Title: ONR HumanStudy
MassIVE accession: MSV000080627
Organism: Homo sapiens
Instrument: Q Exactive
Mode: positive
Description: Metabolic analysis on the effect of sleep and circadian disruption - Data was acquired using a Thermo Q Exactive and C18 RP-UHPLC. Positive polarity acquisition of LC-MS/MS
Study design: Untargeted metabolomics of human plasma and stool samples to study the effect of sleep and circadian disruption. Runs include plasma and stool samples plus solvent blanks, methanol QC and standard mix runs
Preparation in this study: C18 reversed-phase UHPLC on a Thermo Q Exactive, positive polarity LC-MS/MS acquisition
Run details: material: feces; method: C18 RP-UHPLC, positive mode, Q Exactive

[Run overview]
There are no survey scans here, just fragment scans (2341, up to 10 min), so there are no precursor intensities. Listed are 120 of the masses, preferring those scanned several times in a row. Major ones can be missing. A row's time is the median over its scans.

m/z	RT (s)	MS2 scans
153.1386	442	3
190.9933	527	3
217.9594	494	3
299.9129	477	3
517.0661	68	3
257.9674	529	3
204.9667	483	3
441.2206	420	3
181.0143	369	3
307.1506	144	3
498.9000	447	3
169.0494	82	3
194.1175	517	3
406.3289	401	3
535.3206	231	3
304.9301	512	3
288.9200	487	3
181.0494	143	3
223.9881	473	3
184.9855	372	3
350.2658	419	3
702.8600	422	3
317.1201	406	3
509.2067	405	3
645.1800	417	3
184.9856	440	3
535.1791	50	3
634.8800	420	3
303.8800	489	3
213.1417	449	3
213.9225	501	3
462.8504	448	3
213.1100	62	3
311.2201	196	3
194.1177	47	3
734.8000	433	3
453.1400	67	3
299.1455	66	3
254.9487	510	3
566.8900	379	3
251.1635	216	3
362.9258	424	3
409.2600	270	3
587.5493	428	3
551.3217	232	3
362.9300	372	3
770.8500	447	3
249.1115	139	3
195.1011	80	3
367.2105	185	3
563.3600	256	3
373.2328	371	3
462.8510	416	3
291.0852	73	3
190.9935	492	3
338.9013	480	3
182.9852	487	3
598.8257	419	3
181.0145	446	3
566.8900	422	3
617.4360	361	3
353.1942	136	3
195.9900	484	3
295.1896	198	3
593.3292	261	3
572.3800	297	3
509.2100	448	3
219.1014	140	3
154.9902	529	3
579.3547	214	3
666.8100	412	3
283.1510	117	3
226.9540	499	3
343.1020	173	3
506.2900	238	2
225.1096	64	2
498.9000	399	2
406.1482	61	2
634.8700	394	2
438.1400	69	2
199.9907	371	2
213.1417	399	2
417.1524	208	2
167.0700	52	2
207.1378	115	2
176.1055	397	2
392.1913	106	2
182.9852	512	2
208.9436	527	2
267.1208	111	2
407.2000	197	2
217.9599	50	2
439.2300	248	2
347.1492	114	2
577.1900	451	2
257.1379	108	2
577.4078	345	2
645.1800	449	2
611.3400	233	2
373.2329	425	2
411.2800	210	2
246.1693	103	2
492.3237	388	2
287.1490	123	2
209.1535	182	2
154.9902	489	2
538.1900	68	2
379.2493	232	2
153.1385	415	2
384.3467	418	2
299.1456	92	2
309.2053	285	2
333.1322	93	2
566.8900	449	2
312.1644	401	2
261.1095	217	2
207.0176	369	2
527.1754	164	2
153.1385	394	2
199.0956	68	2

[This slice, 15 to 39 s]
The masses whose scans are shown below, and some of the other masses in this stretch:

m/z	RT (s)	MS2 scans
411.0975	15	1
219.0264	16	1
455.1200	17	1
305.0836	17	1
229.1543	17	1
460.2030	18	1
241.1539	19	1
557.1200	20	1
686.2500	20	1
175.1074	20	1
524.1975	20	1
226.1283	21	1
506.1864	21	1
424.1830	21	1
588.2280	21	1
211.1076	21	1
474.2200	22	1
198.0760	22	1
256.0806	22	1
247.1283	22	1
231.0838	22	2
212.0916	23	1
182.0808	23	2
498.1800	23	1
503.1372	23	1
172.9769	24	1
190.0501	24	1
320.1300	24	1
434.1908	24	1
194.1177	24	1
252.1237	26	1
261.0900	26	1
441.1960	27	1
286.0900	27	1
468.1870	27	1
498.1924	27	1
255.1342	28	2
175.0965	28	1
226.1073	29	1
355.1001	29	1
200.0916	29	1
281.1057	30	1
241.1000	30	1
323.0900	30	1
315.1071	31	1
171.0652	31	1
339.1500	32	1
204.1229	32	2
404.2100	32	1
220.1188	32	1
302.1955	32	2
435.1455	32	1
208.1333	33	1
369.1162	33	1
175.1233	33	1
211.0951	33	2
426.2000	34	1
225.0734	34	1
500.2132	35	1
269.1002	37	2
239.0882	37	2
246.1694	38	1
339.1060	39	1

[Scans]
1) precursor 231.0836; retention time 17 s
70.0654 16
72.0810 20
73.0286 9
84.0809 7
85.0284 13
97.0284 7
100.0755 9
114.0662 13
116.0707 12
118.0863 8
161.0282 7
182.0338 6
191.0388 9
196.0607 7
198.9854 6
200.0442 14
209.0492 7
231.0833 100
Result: Fragments with one fitting formula: 84.0809 C5H10N+, 73.0286 C3H5O2+, 72.0810 C4H10N+, 70.0654 C4H8N+. Often a marker: 84.0809 (lysine or pipecolate immonium), 70.0654 (proline immonium); isomers are possible.

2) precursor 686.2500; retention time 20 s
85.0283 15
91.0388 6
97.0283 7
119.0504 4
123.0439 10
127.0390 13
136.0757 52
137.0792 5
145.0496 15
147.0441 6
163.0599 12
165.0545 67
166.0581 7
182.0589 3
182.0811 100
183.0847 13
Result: Fragments with one fitting formula: 91.0388 C3H7O3+, 85.0283 C4H5O2+.

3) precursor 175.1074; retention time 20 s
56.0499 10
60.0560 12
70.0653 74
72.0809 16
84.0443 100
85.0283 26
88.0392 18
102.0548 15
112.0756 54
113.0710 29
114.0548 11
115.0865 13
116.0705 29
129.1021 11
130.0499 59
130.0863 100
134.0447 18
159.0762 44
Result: C7H15N2O3+; most likely C7H14N2O3 as [M+H]+. No structure assigned. Likely class: Carboxylic acids and derivatives.
Fragment ions:
159.0762: C6H11N2O3+ (loss of CH4)
130.0863: C6H12NO2+ (loss of CH3NO)
130.0499: C5H8NO3+ (loss of C2H7N)
129.1021: C6H13N2O+ (loss of CH2O2)
116.0705: C5H10NO2+ (loss of C2H5NO)
115.0865: C5H11N2O+ (loss of C2H4O2)
114.0548: C5H8NO2+ (loss of C2H7NO)
113.0710: C5H9N2O+ (loss of C2H6O2)
112.0756: C6H10NO+ (loss of CH5NO2)
102.0548: C4H8NO2+ (loss of C3H7NO)
88.0392: C3H6NO2+ (loss of C4H9NO)
85.0283: C4H5O2+ (loss of C3H10N2O)
84.0443: C4H6NO+ (loss of C3H9NO2)
72.0809: C4H10N+
70.0653: C4H8N+
56.0499: C3H6N+

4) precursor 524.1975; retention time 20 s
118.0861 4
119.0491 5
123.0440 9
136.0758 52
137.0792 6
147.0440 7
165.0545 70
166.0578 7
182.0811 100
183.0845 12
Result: Tentative formulas, best first: C21H34NO14+ 0.57. If right, neutral C21H30O14, [M+NH4]+. If C21H34NO14+: assigned product ions: 182.0811 C9H12NO3+, 165.0545 C9H9O3+, 147.0440 C9H7O2+, 123.0440 C7H7O2+, 119.0491 C8H7O+.

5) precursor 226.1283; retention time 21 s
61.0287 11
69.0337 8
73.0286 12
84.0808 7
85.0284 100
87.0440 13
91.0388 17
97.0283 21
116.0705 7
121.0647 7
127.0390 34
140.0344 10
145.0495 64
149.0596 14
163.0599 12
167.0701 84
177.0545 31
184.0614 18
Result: Tentatively Eleutheroside C, CCOC1OC(CO)C(O)C(O)C1O or a related isomer (C8H16O6, [M+NH4]+). Likely class: Organooxygen compounds.
Fragment ions:
163.0599: C6H11O5+
145.0495: C6H9O4+
127.0390: C6H7O3+
97.0283: C5H5O2+
91.0388: C3H7O3+
87.0440: C4H7O2+
85.0284: C4H5O2+
73.0286: C3H5O2+
69.0337: C4H5O+
61.0287: C2H5O2+

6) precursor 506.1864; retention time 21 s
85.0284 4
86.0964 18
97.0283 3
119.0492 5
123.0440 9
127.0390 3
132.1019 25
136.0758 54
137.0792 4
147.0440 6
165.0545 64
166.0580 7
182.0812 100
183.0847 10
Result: The ion is C21H32NO13+. Likely class: Carboxylic acids and derivatives.
Fragment ions:
182.0812: C9H12NO3+
165.0545: C9H9O3+
147.0440: C9H7O2+
136.0758: C8H10NO+
132.1019: C6H14NO2+
123.0440: C7H7O2+
119.0492: C8H7O+
86.0964: C5H12N+
85.0284: C4H5O2+

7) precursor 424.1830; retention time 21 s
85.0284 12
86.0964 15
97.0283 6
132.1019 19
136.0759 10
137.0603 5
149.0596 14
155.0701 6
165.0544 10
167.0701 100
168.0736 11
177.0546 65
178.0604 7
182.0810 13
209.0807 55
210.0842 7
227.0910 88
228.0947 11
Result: C17H30NO11+; most likely C17H26O11 as [M+NH4]+. No structure assigned.
Fragment ions:
227.0910: C11H15O5+
209.0807: C11H13O4+
182.0810: C9H12NO3+
177.0546: C10H9O3+
167.0701: C9H11O3+
165.0544: C9H9O3+
155.0701: C8H11O3+
149.0596: C9H9O2+
137.0603: C8H9O2+
97.0283: C5H5O2+
85.0284: C4H5O2+
Chance of each structure for C17H26O11 [M+NH4]+:
COc1cc(C(O)C(O)CO)cc(OC)c1OC1OC(CO)C(O)C(O)C1O 0.15
COc1cc(C(O)C(CO)OC2OC(CO)C(O)C(O)C2O)cc(OC)c1O 0.13
COc1cc(C(OC2OC(CO)C(O)C(O)C2O)C(O)CO)cc(OC)c1O 0.12
COc1cc(C(O)C(O)COC2OC(CO)C(O)C(O)C2O)cc(OC)c1O 0.03
none of these 0.57

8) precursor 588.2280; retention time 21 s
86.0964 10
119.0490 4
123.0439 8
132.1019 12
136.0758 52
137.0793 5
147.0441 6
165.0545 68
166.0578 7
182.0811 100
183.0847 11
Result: Fragments with one fitting formula: 86.0964 C5H12N+. Tentative formulas, best first: C26H38NO14+ 0.37.

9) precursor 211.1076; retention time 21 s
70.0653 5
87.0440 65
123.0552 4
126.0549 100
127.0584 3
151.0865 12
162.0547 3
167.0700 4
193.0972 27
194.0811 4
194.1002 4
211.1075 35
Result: The ion is C10H15N2O3+.
Fragment ions:
211.1075: C10H15N2O3+ precursor
194.0811: C10H12NO3+ (loss of NH3)
193.0972: C10H13N2O2+ (loss of H2O)
167.0700: C9H11O3+ (loss of CH4N2)
151.0865: C8H11N2O+ (loss of C2H4O2)
126.0549: C6H8NO2+ (loss of C4H7NO)
87.0440: C4H7O2+
70.0653: C4H8N+

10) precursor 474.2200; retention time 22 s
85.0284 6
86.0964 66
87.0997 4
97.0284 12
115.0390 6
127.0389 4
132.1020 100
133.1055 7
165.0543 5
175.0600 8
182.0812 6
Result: Fragments with one fitting formula: 115.0390 C5H7O3+, 86.0964 C5H12N+, 85.0284 C4H5O2+. Often a marker: 86.0964 (leucine or isoleucine immonium); isomers are possible. Tentative formulas, best first: C18H36NO13+ 0.10.

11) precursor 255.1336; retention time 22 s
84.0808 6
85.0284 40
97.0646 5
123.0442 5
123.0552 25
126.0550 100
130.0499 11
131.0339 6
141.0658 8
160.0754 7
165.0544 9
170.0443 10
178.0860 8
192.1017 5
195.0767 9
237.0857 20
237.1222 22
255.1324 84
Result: C12H19N2O4+; most likely C12H18N2O4 as [M+H]+. No structure assigned.
Fragment ions:
255.1324: C12H19N2O4+ precursor
237.1222: C12H17N2O3+ (loss of H2O)
195.0767: C9H11N2O3+ (loss of C3H8O)
192.1017: C11H14NO2+ (loss of CH5NO2)
178.0860: C10H12NO2+ (loss of C2H7NO2)
170.0443: C7H8NO4+ (loss of C5H11N)
165.0544: C9H9O3+ (loss of C3H10N2O)
160.0754: C10H10NO+
141.0658: C6H9N2O2+
131.0339: C5H7O4+
130.0499: C5H8NO3+
126.0550: C6H8NO2+
123.0552: C6H7N2O+
123.0442: C7H7O2+
97.0646: C6H9O+
85.0284: C4H5O2+
84.0808: C5H10N+

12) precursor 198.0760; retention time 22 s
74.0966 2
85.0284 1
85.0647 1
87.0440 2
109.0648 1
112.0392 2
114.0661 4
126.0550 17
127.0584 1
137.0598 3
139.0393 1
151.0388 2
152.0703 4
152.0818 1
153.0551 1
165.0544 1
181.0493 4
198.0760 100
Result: The ion is C9H12NO4+.
Fragment ions:
198.0760: C9H12NO4+ precursor
181.0493: C9H9O4+ (loss of NH3)
153.0551: C8H9O3+ (loss of CH3NO)
152.0703: C8H10NO2+ (loss of CH2O2)
151.0388: C8H7O3+ (loss of CH5NO)
139.0393: C7H7O3+ (loss of C2H5NO)
137.0598: C8H9O2+ (loss of CH3NO2)
126.0550: C6H8NO2+ (loss of C3H4O2)
112.0392: C5H6NO2+ (loss of C4H6O2)
109.0648: C7H9O+ (loss of C2H3NO3)
87.0440: C4H7O2+
85.0647: C5H9O+
85.0284: C4H5O2+

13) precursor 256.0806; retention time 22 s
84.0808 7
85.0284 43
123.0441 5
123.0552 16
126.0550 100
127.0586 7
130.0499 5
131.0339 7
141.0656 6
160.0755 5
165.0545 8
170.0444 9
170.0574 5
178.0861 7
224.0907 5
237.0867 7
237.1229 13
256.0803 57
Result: The ion is C11H14NO6+.
Fragment ions:
256.0803: C11H14NO6+ precursor
178.0861: C10H12NO2+ (loss of CH2O4)
170.0444: C7H8NO4+ (loss of C4H6O2)
165.0545: C9H9O3+ (loss of C2H5NO3)
160.0755: C10H10NO+ (loss of CH4O5)
131.0339: C5H7O4+
130.0499: C5H8NO3+
126.0550: C6H8NO2+
123.0441: C7H7O2+
85.0284: C4H5O2+
84.0808: C5H10N+
Chance of each structure for C11H13NO6 [M+H]+:
Diroximel, COC(=O)C=CC(=O)OCCN1C(=O)CCC1=O 0.34
2-(3-hydroxy-2-methyl-4-oxo-1-pyridinyl)pentanedioic acid, Cc1c(O)c(=O)ccn1C(CCC(=O)O)C(=O)O 0.20
none of these 0.46

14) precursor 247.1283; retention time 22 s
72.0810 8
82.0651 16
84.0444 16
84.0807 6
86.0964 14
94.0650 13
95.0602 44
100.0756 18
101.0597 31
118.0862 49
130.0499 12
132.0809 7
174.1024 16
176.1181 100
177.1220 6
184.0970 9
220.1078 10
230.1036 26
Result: Tentative composition C10H19N2O5+. Likely class: Carboxylic acids and derivatives.
Fragment ions:
230.1036: C10H16NO5+ (loss of NH3)
184.0970: C9H14NO3+ (loss of CH5NO2)
132.0809: C9H10N+
130.0499: C5H8NO3+
118.0862: C5H12NO2+
101.0597: C5H9O2+
100.0756: C5H10NO+
95.0602: C5H7N2+
94.0650: C6H8N+
86.0964: C5H12N+
84.0807: C5H10N+
84.0444: C4H6NO+
82.0651: C5H8N+
72.0810: C4H10N+
Chance of each structure for C10H18N2O5 [M+H]+:
gamma-glutamylvaline, CC(C)C(NC(=O)CCC(N)C(=O)O)C(=O)O 0.18
2-amino-5-[[(1S)-1-carboxybutyl]amino]-5-oxopentanoic acid, CCCC(NC(=O)CCC(N)C(=O)O)C(=O)O 0.10
2-amino-5-(4-carboxybutylamino)-5-oxopentanoic acid, NC(CCC(=O)NCCCCC(=O)O)C(=O)O (in silico) 0.05
none of these 0.67

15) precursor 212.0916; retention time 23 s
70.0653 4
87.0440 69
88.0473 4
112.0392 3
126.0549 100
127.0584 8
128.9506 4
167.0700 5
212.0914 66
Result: The ion is C10H14NO4+. Likely class: Pyridines and derivatives.
Fragment ions:
212.0914: C10H14NO4+ precursor
167.0700: C9H11O3+ (loss of CH3NO)
126.0549: C6H8NO2+ (loss of C4H6O2)
87.0440: C4H7O2+
70.0653: C4H8N+
Chance of each structure for C10H13NO4 [M+H]+:
4-(3-hydroxy-2-methyl-4-oxo-1-pyridinyl)butanoic acid, Cc1c(O)c(=O)ccn1CCCC(=O)O 0.27
none of these 0.73

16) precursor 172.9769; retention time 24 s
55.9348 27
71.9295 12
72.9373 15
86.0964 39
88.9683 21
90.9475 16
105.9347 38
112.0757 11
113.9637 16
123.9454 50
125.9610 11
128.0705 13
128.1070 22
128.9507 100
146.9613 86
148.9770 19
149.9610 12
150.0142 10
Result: Reads as inorganic or metal-containing ion.

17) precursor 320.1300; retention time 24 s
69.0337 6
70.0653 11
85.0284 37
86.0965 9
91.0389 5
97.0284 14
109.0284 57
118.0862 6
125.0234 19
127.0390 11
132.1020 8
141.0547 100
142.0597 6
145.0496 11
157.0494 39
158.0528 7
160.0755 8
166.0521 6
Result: C13H22NO8+; most likely C13H18O8 as [M+NH4]+. No structure assigned. Likely class: Organooxygen compounds.
Fragment ions:
160.0755: C10H10NO+
157.0494: C7H9O4+
145.0496: C6H9O4+
141.0547: C7H9O3+
127.0390: C6H7O3+
125.0234: C6H5O3+
109.0284: C6H5O2+
97.0284: C5H5O2+
91.0389: C3H7O3+
85.0284: C4H5O2+
69.0337: C4H5O+
Chance of each structure for C13H18O8 [M+NH4]+:
Methoxybenzenediol + O-Hex, COc1cc(O)ccc1OC1OC(CO)C(O)C(O)C1O 0.26
COc1cc(O)cc(OC2OC(CO)C(O)C(O)C2O)c1 0.13
Tachioside, COc1cc(OC2OC(CO)C(O)C(O)C2O)ccc1O 0.12
COc1ccc(O)c(OC2OC(CO)C(O)C(O)C2O)c1 0.07
COc1c(O)cccc1OC1OC(CO)C(O)C(O)C1O 0.06
none of these 0.36

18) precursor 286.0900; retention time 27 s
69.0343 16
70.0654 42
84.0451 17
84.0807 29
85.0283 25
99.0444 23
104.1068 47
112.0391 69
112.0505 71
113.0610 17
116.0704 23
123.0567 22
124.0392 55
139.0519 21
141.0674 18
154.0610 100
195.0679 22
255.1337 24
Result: C12H16NO7+; most likely C12H15NO7 as [M+H]+. No structure assigned. A better scan would help confirm this.
Fragment ions:
124.0392: C6H6NO2+
116.0704: C5H10NO2+
113.0610: C6H9O2+
112.0391: C5H6NO2+
99.0444: C5H7O2+
85.0283: C4H5O2+
84.0807: C5H10N+
84.0451: C4H6NO+
70.0654: C4H8N+
69.0343: C4H5O+

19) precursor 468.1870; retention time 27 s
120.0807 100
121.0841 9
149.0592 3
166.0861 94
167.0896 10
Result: Fragments with one fitting formula: 120.0807 C8H10N+. Often a marker: 120.0807 (phenylalanine immonium); isomers are possible.

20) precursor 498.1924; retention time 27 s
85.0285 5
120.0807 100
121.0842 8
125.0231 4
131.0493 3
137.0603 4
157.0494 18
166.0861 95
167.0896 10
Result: The ion is C23H32NO11+.
Fragment ions:
166.0861: C9H12NO2+
157.0494: C7H9O4+
120.0807: C8H10N+
85.0285: C4H5O2+

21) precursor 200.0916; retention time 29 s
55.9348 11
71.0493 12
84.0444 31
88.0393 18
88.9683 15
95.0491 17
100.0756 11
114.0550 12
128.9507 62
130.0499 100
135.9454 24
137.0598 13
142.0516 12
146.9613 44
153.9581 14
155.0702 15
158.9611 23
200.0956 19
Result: The ion is C9H14NO4+. Likely class: Carboxylic acids and derivatives.
Fragment ions:
155.0702: C8H11O3+ (loss of CH3NO)
137.0598: C8H9O2+ (loss of CH5NO2)
130.0499: C5H8NO3+ (loss of C4H6O)
114.0550: C5H8NO2+ (loss of C4H6O2)
100.0756: C5H10NO+
95.0491: C6H7O+
88.0393: C3H6NO2+
84.0444: C4H6NO+
71.0493: C4H7O+
Chance of each structure for C9H13NO4 [M+H]+:
5-oxo-1-(3-oxobutyl)pyrrolidine-2-carboxylic acid, CC(=O)CCN1C(=O)CCC1C(=O)O 0.24
1-butanoyl-5-oxopyrrolidine-2-carboxylic acid, CCCC(=O)N1C(=O)CCC1C(=O)O 0.04
O=C1CCC(C(=O)OCC=CCO)N1 (in silico) 0.03
none of these 0.69

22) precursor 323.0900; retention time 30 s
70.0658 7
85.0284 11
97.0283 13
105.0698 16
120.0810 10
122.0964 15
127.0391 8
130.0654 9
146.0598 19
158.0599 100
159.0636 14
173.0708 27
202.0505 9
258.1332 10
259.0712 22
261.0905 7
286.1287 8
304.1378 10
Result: Fragments with one fitting formula: 130.0654 C9H8N+, 122.0964 C8H12N+, 120.0810 C8H10N+, 105.0698 C8H9+, 85.0284 C4H5O2+, 70.0658 C4H8N+. Tentative formulas, best first: C11H19N2O7S+ 0.11.

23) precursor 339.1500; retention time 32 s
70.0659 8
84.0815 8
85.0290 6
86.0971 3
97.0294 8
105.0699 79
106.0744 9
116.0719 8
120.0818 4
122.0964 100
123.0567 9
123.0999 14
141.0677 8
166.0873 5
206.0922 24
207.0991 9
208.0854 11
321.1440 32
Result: Fragments with one fitting formula: 122.0964 C8H12N+, 116.0719 C5H10NO2+, 105.0699 C8H9+, 97.0294 C5H5O2+, 85.0290 C4H5O2+, 84.0815 C5H10N+, 70.0659 C4H8N+.

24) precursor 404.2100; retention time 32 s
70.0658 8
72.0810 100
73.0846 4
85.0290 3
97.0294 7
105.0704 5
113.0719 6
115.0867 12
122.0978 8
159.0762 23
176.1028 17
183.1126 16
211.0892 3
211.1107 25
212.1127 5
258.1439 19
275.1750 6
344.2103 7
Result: Tentatively CC(C)C(NC(=O)C(N)CCC(=O)O)C(=O)NC(CCCNC(N)=O)C(=O)O or a related isomer (C16H29N5O7, [M+H]+).
Fragment ions:
258.1439: C11H20N3O4+
183.1126: C9H15N2O2+
176.1028: C6H14N3O3+
159.0762: C6H11N2O3+
122.0978: C8H12N+
115.0867: C5H11N2O+
113.0719: C5H9N2O+
105.0704: C8H9+
97.0294: C5H5O2+
72.0810: C4H10N+
70.0658: C4H8N+

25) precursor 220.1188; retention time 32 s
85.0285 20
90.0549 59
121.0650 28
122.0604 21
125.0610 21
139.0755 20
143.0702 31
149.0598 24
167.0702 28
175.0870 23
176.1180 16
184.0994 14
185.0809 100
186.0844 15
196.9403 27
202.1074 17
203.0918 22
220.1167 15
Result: C9H18NO5+; most likely C9H17NO5 as [M+H]+. No structure assigned.
Fragment ions:
220.1167: C9H18NO5+ precursor
203.0918: C9H15O5+ (loss of NH3)
202.1074: C9H16NO4+ (loss of H2O)
185.0809: C9H13O4+ (loss of H2O + NH3)
167.0702: C9H11O3+ (loss of 2 H2O + NH3)
149.0598: C9H9O2+
143.0702: C7H11O3+ (loss of C2H7NO2)
139.0755: C8H11O2+
125.0610: C7H9O2+
122.0604: C7H8NO+
121.0650: C8H9O+
90.0549: C3H8NO2+
85.0285: C4H5O2+
Chance of each structure for C9H17NO5 [M+H]+:
pantothenic acid, CC(C)(CO)C(O)C(=O)NCCC(=O)O 0.27
none of these 0.73

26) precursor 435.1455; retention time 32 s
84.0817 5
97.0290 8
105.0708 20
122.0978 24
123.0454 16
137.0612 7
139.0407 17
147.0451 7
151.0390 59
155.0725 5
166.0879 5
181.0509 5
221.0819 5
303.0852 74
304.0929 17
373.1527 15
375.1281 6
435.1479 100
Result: Tentative composition C25H23O7+. This ion alone may not settle the call.
Fragment ions:
435.1479: C25H23O7+ precursor
303.0852: C16H15O6+
221.0819: C12H13O4+
181.0509: C9H9O4+
151.0390: C8H7O3+
147.0451: C9H7O2+
137.0612: C8H9O2+
123.0454: C7H7O2+
105.0708: C8H9+
97.0290: C5H5O2+

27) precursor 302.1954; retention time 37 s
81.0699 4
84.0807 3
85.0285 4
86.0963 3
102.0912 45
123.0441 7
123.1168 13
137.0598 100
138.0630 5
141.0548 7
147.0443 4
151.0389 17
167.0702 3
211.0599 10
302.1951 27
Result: Tentatively CC1(C)CC(OC(=O)CCC(=O)O)CC(C)(C)N1CCO (C15H27NO5, [M+H]+). A better scan would help confirm this.
Fragment ions:
302.1951: C15H28NO5+ precursor
151.0389: C8H7O3+
147.0443: C9H7O2+
141.0548: C7H9O3+
137.0598: C8H9O2+
123.1168: C9H15+
123.0441: C7H7O2+
102.0912: C5H12NO+
85.0285: C4H5O2+
81.0699: C6H9+
Chance of each structure for C15H27NO5 [M+H]+:
CC1(C)CC(OC(=O)CCC(=O)O)CC(C)(C)N1CCO 0.66
none of these 0.34

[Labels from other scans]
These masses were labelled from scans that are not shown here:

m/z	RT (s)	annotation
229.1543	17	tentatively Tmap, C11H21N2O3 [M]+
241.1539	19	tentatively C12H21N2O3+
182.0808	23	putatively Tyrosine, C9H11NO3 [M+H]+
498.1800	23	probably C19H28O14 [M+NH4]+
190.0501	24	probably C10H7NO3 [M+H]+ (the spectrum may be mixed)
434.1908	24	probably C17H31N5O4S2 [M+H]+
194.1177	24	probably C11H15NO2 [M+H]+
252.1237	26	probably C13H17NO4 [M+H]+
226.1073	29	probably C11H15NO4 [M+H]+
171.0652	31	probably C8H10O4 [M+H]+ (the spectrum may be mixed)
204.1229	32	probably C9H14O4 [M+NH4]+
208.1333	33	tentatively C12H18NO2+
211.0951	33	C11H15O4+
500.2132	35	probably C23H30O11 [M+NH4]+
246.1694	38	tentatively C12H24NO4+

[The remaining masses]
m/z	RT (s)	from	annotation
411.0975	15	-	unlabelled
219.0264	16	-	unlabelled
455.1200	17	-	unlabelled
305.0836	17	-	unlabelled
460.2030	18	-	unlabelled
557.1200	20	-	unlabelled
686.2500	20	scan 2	unlabelled
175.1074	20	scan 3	probably C7H14N2O3 [M+H]+
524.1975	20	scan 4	unlabelled
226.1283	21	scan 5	tentatively Eleutheroside C or an isomer, C8H16O6 [M+NH4]+
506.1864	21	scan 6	C21H32NO13+
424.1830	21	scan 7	probably C17H26O11 [M+NH4]+
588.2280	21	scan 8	unlabelled
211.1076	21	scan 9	C10H15N2O3+
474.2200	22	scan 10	unlabelled
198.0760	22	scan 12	C9H12NO4+
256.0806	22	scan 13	C11H14NO6+
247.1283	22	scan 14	tentatively C10H19N2O5+
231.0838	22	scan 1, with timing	probably [M+Na]+ of the molecule that gives 226.1283 (tentatively Eleutheroside C or an isomer)
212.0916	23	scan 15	C10H14NO4+
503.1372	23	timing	probably [M+Na]+ of the molecule that gives 498.1800 (C19H28O14)
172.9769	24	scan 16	probably an inorganic or metal-containing ion
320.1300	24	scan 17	probably C13H18O8 [M+NH4]+
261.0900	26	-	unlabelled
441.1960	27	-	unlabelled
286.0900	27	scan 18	probably C12H15NO7 [M+H]+
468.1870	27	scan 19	unlabelled
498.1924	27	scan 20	C23H32NO11+
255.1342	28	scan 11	probably C12H18N2O4 [M+H]+
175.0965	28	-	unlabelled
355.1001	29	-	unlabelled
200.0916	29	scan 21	C9H14NO4+
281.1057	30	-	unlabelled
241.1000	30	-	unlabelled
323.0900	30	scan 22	unlabelled
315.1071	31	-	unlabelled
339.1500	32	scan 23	unlabelled
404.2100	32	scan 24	tentatively CC(C)C(NC(=O)C(N)CCC(=O)O)C(=O)NC(CCCNC(N)=O)C(=O)O or an isomer, C16H29N5O7 [M+H]+
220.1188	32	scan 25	probably C9H17NO5 [M+H]+
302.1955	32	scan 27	tentatively CC1(C)CC(OC(=O)CCC(=O)O)CC(C)(C)N1CCO, C15H27NO5 [M+H]+, usually a lab contaminant
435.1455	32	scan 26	tentatively C25H23O7+
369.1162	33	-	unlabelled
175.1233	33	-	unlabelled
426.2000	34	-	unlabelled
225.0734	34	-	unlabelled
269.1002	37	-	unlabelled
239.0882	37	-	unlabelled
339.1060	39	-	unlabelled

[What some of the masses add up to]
- At 21 s, 2 masses probably come from one molecule, tentatively Eleutheroside C or an isomer (C8H16O6): 226.1283 [M+NH4]+ and 231.0838 [M+Na]+.
- At 23 s, 2 masses probably come from one molecule, C19H28O14: 498.1800 [M+NH4]+ and 503.1372 [M+Na]+.